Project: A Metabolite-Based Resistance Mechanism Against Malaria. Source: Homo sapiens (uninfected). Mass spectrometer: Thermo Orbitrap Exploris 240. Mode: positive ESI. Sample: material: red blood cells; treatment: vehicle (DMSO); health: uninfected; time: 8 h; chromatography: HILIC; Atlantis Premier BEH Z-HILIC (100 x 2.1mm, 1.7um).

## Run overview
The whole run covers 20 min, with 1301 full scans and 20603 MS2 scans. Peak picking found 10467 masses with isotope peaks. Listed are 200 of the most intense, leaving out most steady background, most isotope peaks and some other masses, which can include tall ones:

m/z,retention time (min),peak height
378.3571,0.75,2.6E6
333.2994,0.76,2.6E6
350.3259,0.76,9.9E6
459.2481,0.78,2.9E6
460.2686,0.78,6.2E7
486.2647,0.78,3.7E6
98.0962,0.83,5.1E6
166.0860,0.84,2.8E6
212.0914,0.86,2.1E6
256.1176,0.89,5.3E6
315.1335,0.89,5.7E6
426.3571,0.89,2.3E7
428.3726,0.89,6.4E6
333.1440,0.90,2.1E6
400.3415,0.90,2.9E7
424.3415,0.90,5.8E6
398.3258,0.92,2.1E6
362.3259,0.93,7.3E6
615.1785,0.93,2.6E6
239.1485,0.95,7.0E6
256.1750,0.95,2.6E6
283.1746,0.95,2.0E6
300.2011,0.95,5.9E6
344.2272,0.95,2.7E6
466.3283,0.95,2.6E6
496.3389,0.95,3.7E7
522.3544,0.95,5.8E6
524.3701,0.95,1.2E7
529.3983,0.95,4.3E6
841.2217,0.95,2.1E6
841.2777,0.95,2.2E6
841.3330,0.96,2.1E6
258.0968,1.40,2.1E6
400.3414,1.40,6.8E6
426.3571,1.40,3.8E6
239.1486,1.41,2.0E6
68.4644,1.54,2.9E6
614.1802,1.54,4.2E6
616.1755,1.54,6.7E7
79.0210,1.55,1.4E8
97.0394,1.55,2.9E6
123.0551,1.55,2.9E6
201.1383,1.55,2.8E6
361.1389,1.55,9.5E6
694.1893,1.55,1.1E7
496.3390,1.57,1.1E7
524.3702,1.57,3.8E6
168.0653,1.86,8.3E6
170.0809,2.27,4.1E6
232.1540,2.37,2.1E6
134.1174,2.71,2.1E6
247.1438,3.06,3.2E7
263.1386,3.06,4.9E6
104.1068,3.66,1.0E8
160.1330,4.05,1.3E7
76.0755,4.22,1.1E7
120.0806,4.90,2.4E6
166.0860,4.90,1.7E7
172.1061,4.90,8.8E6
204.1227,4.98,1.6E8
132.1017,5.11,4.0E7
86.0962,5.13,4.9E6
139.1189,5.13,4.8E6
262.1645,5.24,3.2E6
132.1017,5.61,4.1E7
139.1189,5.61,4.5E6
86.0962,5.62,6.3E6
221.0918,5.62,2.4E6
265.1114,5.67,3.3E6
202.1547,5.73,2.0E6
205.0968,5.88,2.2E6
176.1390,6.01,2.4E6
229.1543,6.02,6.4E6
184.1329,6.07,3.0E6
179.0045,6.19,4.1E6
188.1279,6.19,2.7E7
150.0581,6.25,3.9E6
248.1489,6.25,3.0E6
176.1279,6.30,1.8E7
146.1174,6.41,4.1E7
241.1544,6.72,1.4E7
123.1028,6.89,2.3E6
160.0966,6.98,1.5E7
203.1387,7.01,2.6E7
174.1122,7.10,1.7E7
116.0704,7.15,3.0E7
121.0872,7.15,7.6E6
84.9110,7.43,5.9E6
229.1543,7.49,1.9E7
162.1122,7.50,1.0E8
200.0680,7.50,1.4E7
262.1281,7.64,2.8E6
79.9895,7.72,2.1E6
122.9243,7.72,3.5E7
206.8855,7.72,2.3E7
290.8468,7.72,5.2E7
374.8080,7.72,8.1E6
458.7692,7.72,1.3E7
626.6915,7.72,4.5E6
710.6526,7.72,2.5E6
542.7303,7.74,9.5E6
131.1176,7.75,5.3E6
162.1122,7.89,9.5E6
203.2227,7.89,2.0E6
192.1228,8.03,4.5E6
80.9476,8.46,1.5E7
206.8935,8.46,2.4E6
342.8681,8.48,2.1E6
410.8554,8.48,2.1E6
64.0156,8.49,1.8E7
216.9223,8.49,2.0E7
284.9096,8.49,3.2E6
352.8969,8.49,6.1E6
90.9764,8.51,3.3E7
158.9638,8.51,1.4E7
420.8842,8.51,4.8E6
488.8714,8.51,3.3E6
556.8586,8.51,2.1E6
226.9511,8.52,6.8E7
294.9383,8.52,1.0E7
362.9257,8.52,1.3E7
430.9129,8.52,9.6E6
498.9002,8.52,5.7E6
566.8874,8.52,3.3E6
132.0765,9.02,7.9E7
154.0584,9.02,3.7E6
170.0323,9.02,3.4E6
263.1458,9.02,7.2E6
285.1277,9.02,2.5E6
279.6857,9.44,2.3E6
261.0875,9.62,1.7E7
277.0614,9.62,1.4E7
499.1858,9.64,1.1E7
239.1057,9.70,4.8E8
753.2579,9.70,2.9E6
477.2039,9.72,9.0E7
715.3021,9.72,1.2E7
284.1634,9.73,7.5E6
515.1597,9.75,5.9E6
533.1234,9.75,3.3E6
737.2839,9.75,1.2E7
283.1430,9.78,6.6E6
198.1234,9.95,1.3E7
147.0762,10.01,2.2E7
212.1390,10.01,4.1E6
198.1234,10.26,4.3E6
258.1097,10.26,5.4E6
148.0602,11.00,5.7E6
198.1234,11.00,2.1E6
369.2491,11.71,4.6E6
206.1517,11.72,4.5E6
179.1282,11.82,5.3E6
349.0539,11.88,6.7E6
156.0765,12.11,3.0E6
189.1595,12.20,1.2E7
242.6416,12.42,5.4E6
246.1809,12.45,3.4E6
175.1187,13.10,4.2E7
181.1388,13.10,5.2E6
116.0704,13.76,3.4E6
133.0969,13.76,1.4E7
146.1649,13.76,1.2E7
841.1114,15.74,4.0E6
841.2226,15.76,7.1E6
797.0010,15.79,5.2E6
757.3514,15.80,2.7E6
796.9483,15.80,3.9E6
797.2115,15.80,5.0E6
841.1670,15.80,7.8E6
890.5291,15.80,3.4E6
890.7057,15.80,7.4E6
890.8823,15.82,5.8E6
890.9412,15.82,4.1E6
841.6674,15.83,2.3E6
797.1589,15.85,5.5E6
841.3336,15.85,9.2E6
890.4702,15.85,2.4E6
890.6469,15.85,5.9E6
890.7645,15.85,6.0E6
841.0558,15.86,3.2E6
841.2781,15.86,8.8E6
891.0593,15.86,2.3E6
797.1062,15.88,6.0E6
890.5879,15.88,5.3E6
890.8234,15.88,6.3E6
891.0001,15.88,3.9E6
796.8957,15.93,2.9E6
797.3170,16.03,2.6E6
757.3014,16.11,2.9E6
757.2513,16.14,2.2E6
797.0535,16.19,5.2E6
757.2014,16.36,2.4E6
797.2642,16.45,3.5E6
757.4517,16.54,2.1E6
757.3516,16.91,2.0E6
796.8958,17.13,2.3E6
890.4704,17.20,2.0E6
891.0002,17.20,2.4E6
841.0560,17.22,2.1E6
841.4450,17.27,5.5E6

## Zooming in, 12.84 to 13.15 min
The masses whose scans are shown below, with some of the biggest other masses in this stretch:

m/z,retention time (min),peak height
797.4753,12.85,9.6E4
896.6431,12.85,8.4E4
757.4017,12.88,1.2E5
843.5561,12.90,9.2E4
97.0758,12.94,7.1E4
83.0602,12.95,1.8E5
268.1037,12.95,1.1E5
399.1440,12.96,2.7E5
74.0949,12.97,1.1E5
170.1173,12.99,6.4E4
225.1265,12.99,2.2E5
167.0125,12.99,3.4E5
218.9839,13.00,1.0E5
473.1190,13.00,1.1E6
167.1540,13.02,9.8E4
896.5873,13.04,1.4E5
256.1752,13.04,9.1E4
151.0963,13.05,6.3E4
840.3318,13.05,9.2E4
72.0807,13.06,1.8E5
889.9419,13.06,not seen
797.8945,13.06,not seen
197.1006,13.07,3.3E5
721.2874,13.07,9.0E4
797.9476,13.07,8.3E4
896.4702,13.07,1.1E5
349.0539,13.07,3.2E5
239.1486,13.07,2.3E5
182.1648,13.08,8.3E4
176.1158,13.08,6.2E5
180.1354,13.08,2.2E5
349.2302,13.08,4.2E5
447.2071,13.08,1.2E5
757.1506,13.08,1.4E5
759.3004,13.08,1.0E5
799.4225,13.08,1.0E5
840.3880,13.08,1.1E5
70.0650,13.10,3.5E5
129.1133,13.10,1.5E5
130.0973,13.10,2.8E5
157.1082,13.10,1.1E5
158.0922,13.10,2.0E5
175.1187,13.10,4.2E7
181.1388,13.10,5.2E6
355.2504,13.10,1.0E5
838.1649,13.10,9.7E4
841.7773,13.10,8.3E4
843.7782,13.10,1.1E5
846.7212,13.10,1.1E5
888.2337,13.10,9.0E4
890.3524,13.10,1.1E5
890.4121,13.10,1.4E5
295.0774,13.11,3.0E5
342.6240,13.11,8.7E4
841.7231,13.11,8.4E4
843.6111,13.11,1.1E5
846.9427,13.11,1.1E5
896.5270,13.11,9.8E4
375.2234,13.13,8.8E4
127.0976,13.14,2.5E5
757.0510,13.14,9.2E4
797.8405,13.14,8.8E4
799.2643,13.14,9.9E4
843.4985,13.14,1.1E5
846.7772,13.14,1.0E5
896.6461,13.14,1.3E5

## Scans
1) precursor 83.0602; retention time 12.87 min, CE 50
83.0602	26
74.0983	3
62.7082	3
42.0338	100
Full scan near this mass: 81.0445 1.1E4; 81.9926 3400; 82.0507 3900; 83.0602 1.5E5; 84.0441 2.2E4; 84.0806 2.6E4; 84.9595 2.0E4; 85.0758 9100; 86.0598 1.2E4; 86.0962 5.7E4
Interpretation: Ion formula C4H7N2+; adduct and structure open. A better scan would help confirm this.
Annotated peaks: m/z 42.0338 C2H4N+ loss of C2H3N; m/z 83.0602 C4H7N2+ precursor

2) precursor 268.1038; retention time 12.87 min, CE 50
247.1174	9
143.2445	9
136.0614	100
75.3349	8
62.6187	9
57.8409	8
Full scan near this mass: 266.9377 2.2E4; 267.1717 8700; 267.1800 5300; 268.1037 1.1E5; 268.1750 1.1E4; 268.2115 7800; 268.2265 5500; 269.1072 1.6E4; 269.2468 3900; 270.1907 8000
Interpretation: Ion formula C10H14N5O4+; adduct and structure open. A better scan would help confirm this.
Candidates for C10H13N5O4 [M+H]+, with the chance of each: 2-(hydroxymethyl)-5-(2-imino-1H-purin-9-yl)oxolane-3,4-diol, N=c1nc2c(c[nH]1)ncn2C1OC(CO)C(O)C1O (0.09); Adenosine, Nc1ncnc2c1ncn2C1OC(CO)C(O)C1O (0.04); 2-(6-aminopurin-9-yl)oxane-3,4,5-triol, Nc1ncnc2c1ncn2C1OCC(O)C(O)C1O (0.03); not listed (0.84)
Annotated peaks: m/z 136.0614 C5H6N5+

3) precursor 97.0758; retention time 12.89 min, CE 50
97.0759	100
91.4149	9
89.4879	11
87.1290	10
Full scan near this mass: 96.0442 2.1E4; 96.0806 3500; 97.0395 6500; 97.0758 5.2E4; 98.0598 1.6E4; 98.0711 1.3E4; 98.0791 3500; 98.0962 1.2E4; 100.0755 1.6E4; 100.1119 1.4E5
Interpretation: Ion formula C5H9N2+; adduct and structure open. A better scan would help confirm this.

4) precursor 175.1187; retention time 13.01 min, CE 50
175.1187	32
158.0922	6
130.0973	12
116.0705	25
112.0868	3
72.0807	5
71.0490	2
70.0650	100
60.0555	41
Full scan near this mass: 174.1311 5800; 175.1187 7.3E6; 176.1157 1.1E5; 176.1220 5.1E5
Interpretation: C6H14N4O2, seen as [M+H]+. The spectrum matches Arginine, N=C(N)NCCCC(N)C(=O)O (MSI level 2).
Annotated peaks: m/z 70.0650 C4H8N+; m/z 71.0490 C4H7O+; m/z 72.0807 C4H10N+; m/z 112.0868 C5H10N3+ loss of CH5NO2; m/z 116.0705 C5H10NO2+ (*CCCC(N)C(=O)O); m/z 130.0973 C5H12N3O+ loss of CH3NO; m/z 158.0922 C6H12N3O2+ loss of NH3; m/z 175.1187 C6H15N4O2+ precursor

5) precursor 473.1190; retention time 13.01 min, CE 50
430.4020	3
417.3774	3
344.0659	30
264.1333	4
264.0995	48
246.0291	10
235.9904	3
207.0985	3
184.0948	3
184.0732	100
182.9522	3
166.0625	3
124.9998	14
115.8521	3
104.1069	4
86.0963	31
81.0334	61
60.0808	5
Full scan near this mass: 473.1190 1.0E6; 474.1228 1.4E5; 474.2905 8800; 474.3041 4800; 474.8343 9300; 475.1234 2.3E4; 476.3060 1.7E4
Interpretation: C14H27N4O10P2+; most likely C14H26N4O10P2 as [M+H]+. No structure assigned.
Candidates for C14H26N4O10P2 [M+H]+, with the chance of each: C[N+](C)(C)CCOP(=O)(O)OP(=O)([O-])OCC1OC(n2ccc(N)nc2=O)CC1O (0.31); not listed (0.69)
Annotated peaks: m/z 60.0808 C3H10N+; m/z 81.0334 C5H5O+; m/z 86.0963 C5H12N+; m/z 124.9998 C2H6O4P+; m/z 184.0732 C5H15NO4P+; m/z 264.0995 C10H19NO5P+; m/z 264.1333 C13H18N3O3+; m/z 344.0659 C10H20NO8P2+

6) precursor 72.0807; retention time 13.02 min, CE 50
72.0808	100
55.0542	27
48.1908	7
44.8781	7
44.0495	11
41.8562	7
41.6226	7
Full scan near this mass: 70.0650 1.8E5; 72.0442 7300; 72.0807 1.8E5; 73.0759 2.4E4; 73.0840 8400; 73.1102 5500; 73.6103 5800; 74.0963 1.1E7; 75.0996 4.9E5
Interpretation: C4H10N+; most likely C4H9N as [M+H]+. No structure assigned.
Candidates, with the chance of each: Pyrrolidine, C1CCNC1 as [M+H]+ (0.22); 1-aminobutan-2-ol, CCC(O)CN as [M+H-H2O]+ (0.03); not listed (0.75)
Annotated peaks: m/z 44.0495 C2H6N+ loss of C2H4; m/z 55.0542 C4H7+ loss of NH3; m/z 72.0808 C4H10N+ precursor

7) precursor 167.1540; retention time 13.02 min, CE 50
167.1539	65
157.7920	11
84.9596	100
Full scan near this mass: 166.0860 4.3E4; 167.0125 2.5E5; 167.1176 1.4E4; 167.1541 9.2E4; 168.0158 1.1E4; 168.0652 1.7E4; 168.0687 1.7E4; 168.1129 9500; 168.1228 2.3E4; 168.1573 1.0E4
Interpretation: Reads as inorganic or metal-containing ion. A better scan would help confirm this. The spectrum may be mixed.

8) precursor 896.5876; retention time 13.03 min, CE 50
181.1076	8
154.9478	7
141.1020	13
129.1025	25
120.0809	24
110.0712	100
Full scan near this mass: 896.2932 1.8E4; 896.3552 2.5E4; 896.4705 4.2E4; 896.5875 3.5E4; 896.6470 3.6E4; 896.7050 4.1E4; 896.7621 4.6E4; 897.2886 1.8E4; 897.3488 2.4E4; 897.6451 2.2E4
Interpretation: By mass alone: 141.1020 C7H13N2O+, 129.1025 C6H13N2O+, 120.0809 C8H10N+, 110.0712 C5H8N3+. No confident formula. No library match. The spectrum may be mixed.

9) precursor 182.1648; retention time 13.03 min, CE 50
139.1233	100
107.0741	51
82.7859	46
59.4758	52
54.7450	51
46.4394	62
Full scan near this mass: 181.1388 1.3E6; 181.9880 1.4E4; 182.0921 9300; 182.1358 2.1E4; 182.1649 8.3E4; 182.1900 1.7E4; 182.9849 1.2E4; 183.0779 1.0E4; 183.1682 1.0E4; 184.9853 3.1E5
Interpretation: Ion formula C10H20N3+; adduct and structure open. A better scan would help confirm this. Some main peaks are unassigned, so the spectrum may be mixed.

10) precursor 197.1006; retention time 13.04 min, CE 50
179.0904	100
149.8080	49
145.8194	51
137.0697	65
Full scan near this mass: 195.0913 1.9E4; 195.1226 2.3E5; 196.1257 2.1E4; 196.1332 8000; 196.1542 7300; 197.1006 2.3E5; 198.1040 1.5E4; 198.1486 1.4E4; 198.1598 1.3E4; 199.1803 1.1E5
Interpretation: Elutes with scan 4, and together they fit one molecule, C6H14N4O2, as [M+H]+ there and [M+Na]+ here. That would make the ion C6H14N4NaO2+.

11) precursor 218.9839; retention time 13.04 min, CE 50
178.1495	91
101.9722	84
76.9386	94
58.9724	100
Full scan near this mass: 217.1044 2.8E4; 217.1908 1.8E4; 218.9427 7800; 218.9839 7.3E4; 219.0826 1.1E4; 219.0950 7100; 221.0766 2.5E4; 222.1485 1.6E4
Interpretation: Reads as inorganic or metal-containing ion.

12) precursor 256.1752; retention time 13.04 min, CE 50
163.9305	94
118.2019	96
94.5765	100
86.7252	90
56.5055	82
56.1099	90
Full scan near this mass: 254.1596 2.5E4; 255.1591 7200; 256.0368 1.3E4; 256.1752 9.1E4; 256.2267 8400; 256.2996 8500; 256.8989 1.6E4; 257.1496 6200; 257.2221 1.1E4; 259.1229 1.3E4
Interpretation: Ion formula C10H26NO6+; adduct and structure open. This ion alone may not settle the call. Some main peaks are unassigned, so the spectrum may be mixed.

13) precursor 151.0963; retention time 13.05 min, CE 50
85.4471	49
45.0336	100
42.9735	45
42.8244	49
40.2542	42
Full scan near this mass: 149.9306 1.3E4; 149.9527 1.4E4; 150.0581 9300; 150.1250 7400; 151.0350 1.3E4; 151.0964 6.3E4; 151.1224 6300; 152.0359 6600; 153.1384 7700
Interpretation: Ion formula C6H15O4+; adduct and structure open. A better scan would help confirm this. Some main peaks are unassigned, so the spectrum may be mixed.

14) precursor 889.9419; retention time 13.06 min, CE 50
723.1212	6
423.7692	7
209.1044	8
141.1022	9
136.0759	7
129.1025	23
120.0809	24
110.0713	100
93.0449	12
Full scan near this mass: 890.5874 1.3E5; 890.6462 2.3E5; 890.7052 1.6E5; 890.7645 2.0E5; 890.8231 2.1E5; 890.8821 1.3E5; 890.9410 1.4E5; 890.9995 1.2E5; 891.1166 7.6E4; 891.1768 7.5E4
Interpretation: By mass alone: 141.1022 C7H13N2O+, 136.0759 C8H10NO+, 129.1025 C6H13N2O+, 120.0809 C8H10N+, 110.0713 C5H8N3+, 93.0449 C5H5N2+. No confident formula. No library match.

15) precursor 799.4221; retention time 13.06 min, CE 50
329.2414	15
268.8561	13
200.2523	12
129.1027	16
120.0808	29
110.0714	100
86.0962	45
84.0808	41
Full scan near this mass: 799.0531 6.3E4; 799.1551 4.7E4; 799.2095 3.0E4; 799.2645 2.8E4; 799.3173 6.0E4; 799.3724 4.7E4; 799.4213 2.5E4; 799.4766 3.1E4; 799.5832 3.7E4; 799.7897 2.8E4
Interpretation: By mass alone: 120.0808 C8H10N+, 110.0714 C5H8N3+, 86.0962 C5H12N+, 84.0808 C5H10N+. No confident formula. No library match. The spectrum may be mixed.

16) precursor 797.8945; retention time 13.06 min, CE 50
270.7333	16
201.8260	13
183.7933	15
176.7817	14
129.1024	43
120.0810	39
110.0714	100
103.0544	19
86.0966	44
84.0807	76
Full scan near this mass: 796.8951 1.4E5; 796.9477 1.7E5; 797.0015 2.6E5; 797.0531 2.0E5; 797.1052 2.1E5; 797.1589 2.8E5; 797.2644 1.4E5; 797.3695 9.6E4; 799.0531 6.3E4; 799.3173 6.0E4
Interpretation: By mass alone: 129.1024 C6H13N2O+, 120.0810 C8H10N+, 110.0714 C5H8N3+, 103.0544 C8H7+, 86.0966 C5H12N+, 84.0807 C5H10N+. No confident formula. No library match.

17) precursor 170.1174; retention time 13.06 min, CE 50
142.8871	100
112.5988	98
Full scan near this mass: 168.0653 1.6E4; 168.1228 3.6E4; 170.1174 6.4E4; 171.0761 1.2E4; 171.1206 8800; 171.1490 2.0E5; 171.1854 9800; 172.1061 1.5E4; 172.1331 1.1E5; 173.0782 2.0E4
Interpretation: Ion formula C9H16NO2+; adduct and structure open. A better scan would help confirm this. Some main peaks are unassigned, so the spectrum may be mixed.

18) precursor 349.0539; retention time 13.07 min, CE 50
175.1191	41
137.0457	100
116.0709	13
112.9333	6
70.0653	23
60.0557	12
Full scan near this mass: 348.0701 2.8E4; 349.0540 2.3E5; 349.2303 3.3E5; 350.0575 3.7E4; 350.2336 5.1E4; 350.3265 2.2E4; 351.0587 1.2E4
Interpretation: Tentatively Inosine-5'-monophosphate, O=c1nc[nH]c2c1ncn2C1OC(COP(=O)(O)O)C(O)C1O or a related isomer (C10H13N4O8P, [M+H]+). The spectrum may be mixed.
Candidates for C10H13N4O8P [M+H]+, with the chance of each: Inosine-5'-monophosphate, O=c1nc[nH]c2c1ncn2C1OC(COP(=O)(O)O)C(O)C1O (0.32); O=P(O)(O)OCC1OC(Oc2ncnc3nc[nH]c23)C(O)C1O (0.04); Inosine 2'-phosphate, O=c1nc[nH]c2c1ncn2C1OC(CO)C(O)C1OP(=O)(O)O (0.04); inosine 3'-monophosphate, O=P(O)(O)OC1C(CO)OC(n2cnc3c(O)ncnc32)C1O (0.03); not listed (0.57)
Annotated peaks: m/z 70.0653 C4H8N+; m/z 116.0709 C5H10NO2+; m/z 137.0457 C5H5N4O+

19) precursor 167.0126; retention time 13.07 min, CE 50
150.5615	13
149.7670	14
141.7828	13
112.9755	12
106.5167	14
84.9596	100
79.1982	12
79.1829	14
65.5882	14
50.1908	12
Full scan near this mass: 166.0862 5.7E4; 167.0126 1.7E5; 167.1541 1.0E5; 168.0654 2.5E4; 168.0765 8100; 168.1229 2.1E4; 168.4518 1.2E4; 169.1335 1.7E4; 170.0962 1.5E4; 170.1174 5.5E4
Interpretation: Reads as inorganic or metal-containing ion. A better scan would help confirm this.

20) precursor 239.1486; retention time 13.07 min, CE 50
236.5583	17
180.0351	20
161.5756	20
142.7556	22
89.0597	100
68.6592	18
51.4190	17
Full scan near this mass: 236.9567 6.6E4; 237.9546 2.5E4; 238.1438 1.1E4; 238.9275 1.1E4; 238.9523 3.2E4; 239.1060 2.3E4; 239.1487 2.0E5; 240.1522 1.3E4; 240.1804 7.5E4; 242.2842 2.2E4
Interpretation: Ion formula C10H23O6+; adduct and structure open. A better scan would help confirm this.

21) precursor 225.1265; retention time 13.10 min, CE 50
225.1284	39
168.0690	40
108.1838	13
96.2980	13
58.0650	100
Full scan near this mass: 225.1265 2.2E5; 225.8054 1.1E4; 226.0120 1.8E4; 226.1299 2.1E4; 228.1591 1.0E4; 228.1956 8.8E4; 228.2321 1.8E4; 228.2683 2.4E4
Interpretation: Ion formula C8H21N2O3S+; adduct and structure open.
Annotated peaks: m/z 58.0650 C3H8N+; m/z 168.0690 C5H14NO3S+ loss of C3H7N; m/z 225.1284 C8H21N2O3S+ precursor

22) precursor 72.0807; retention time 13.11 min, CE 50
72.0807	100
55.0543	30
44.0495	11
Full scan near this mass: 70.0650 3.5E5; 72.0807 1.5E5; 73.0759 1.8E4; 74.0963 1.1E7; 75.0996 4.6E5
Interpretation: C4H10N+; most likely C4H9N as [M+H]+. No structure assigned.
Candidates, with the chance of each: Pyrrolidine, C1CCNC1 as [M+H]+ (0.22); 1-aminobutan-2-ol, CCC(O)CN as [M+H-H2O]+ (0.03); not listed (0.75)
Annotated peaks: m/z 44.0495 C2H6N+ loss of C2H4; m/z 55.0543 C4H7+ loss of NH3; m/z 72.0807 C4H10N+ precursor

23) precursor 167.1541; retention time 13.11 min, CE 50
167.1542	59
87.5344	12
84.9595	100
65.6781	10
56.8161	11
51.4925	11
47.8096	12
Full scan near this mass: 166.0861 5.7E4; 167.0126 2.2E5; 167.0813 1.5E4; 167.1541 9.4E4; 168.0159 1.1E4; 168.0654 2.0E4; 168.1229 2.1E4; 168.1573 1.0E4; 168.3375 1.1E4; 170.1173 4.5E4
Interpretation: Reads as inorganic or metal-containing ion. A better scan would help confirm this. The spectrum may be mixed.

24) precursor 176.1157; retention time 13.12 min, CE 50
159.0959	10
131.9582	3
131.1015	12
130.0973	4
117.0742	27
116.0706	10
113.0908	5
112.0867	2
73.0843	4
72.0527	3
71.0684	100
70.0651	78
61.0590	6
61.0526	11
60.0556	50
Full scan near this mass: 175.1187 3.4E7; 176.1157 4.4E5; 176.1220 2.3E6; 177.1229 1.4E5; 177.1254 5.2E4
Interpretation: By mass alone: 116.0706 C5H10NO2+, 70.0651 C4H8N+. No confident formula. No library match. The spectrum may be mixed.

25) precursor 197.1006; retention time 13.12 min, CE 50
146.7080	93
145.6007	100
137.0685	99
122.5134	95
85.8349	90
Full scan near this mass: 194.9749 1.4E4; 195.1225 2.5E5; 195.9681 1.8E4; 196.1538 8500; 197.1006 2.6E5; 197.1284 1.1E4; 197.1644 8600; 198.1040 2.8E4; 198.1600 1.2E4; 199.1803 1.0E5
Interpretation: Appears at about the same time as scan 4, and the two masses fit one molecule, C6H14N4O2, as [M+H]+ there and [M+Na]+ here. That would make the ion C6H14N4NaO2+.

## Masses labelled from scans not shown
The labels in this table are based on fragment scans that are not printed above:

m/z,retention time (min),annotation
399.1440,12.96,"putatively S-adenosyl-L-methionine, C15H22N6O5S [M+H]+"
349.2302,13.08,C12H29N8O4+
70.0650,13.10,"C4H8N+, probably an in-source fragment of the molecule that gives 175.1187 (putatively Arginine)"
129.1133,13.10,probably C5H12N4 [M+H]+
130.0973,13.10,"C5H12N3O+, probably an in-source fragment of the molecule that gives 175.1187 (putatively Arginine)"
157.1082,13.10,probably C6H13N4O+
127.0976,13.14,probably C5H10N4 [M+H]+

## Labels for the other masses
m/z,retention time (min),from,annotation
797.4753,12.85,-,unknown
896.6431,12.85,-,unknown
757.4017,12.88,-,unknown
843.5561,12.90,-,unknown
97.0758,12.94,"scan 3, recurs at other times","probably C5H9N2+ (perhaps background, or a peak's tail)"
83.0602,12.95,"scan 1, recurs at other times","probably C4H7N2+ (perhaps background, or a peak's tail)"
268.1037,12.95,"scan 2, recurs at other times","probably C10H14N5O4+ (perhaps background, or a peak's tail)"
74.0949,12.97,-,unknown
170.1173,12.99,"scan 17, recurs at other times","probably C9H16NO2+ (the spectrum may be mixed) (perhaps background, or a peak's tail)"
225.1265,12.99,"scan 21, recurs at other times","C8H21N2O3S+ (perhaps background, or a peak's tail)"
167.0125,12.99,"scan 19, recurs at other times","probably an inorganic or metal-containing ion (perhaps background, or a peak's tail)"
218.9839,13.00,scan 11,probably an inorganic or metal-containing ion
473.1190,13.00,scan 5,probably C14H26N4O10P2 [M+H]+
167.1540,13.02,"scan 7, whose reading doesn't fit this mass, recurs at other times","unknown (perhaps background, or a peak's tail)"
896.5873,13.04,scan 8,unknown
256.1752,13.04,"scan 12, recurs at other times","probably C10H26NO6+ (the spectrum may be mixed) (perhaps background, or a peak's tail)"
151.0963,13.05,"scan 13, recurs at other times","probably C6H15O4+ (the spectrum may be mixed) (perhaps background, or a peak's tail)"
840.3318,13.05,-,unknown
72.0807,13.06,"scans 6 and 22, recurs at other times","probably C4H9N [M+H]+ (perhaps background, or a peak's tail)"
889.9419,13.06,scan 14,unknown
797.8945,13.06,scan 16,unknown
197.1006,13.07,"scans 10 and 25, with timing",probably [M+Na]+ of the molecule that gives 175.1187 (putatively Arginine)
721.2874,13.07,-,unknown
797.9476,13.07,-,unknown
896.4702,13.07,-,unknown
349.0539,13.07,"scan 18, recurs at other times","tentatively Inosine-5'-monophosphate or an isomer, C10H13N4O8P [M+H]+ (the spectrum may be mixed) (perhaps background, or a peak's tail)"
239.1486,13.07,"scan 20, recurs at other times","probably C10H23O6+ (perhaps background, or a peak's tail)"
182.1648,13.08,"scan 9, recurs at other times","probably C10H20N3+ (the spectrum may be mixed) (perhaps background, or a peak's tail)"
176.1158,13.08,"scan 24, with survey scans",probably an isotope peak of 175.1187
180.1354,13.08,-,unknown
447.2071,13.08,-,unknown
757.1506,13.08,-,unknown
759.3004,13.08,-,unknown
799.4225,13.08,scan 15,unknown
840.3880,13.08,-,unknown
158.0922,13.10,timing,probably [M+H-NH3]+ of the molecule that gives 175.1187 (putatively Arginine)
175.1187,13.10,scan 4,"putatively Arginine, C6H14N4O2 [M+H]+"
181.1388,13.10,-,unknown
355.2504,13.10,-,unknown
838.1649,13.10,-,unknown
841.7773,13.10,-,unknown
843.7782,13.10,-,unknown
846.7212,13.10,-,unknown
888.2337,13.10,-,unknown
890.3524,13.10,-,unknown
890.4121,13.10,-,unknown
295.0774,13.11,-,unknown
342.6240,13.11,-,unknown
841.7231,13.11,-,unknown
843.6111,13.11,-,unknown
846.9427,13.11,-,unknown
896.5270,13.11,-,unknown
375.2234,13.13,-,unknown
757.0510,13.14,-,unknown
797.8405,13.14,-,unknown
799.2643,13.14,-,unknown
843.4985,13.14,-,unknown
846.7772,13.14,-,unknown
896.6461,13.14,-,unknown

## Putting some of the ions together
- At 13.10 min, 5 masses probably come from one molecule, putatively Arginine (C6H14N4O2): 175.1187 [M+H]+, 197.1006 [M+Na]+, 158.0922 [M+H-NH3]+, 70.0650 fragment and 130.0973 fragment.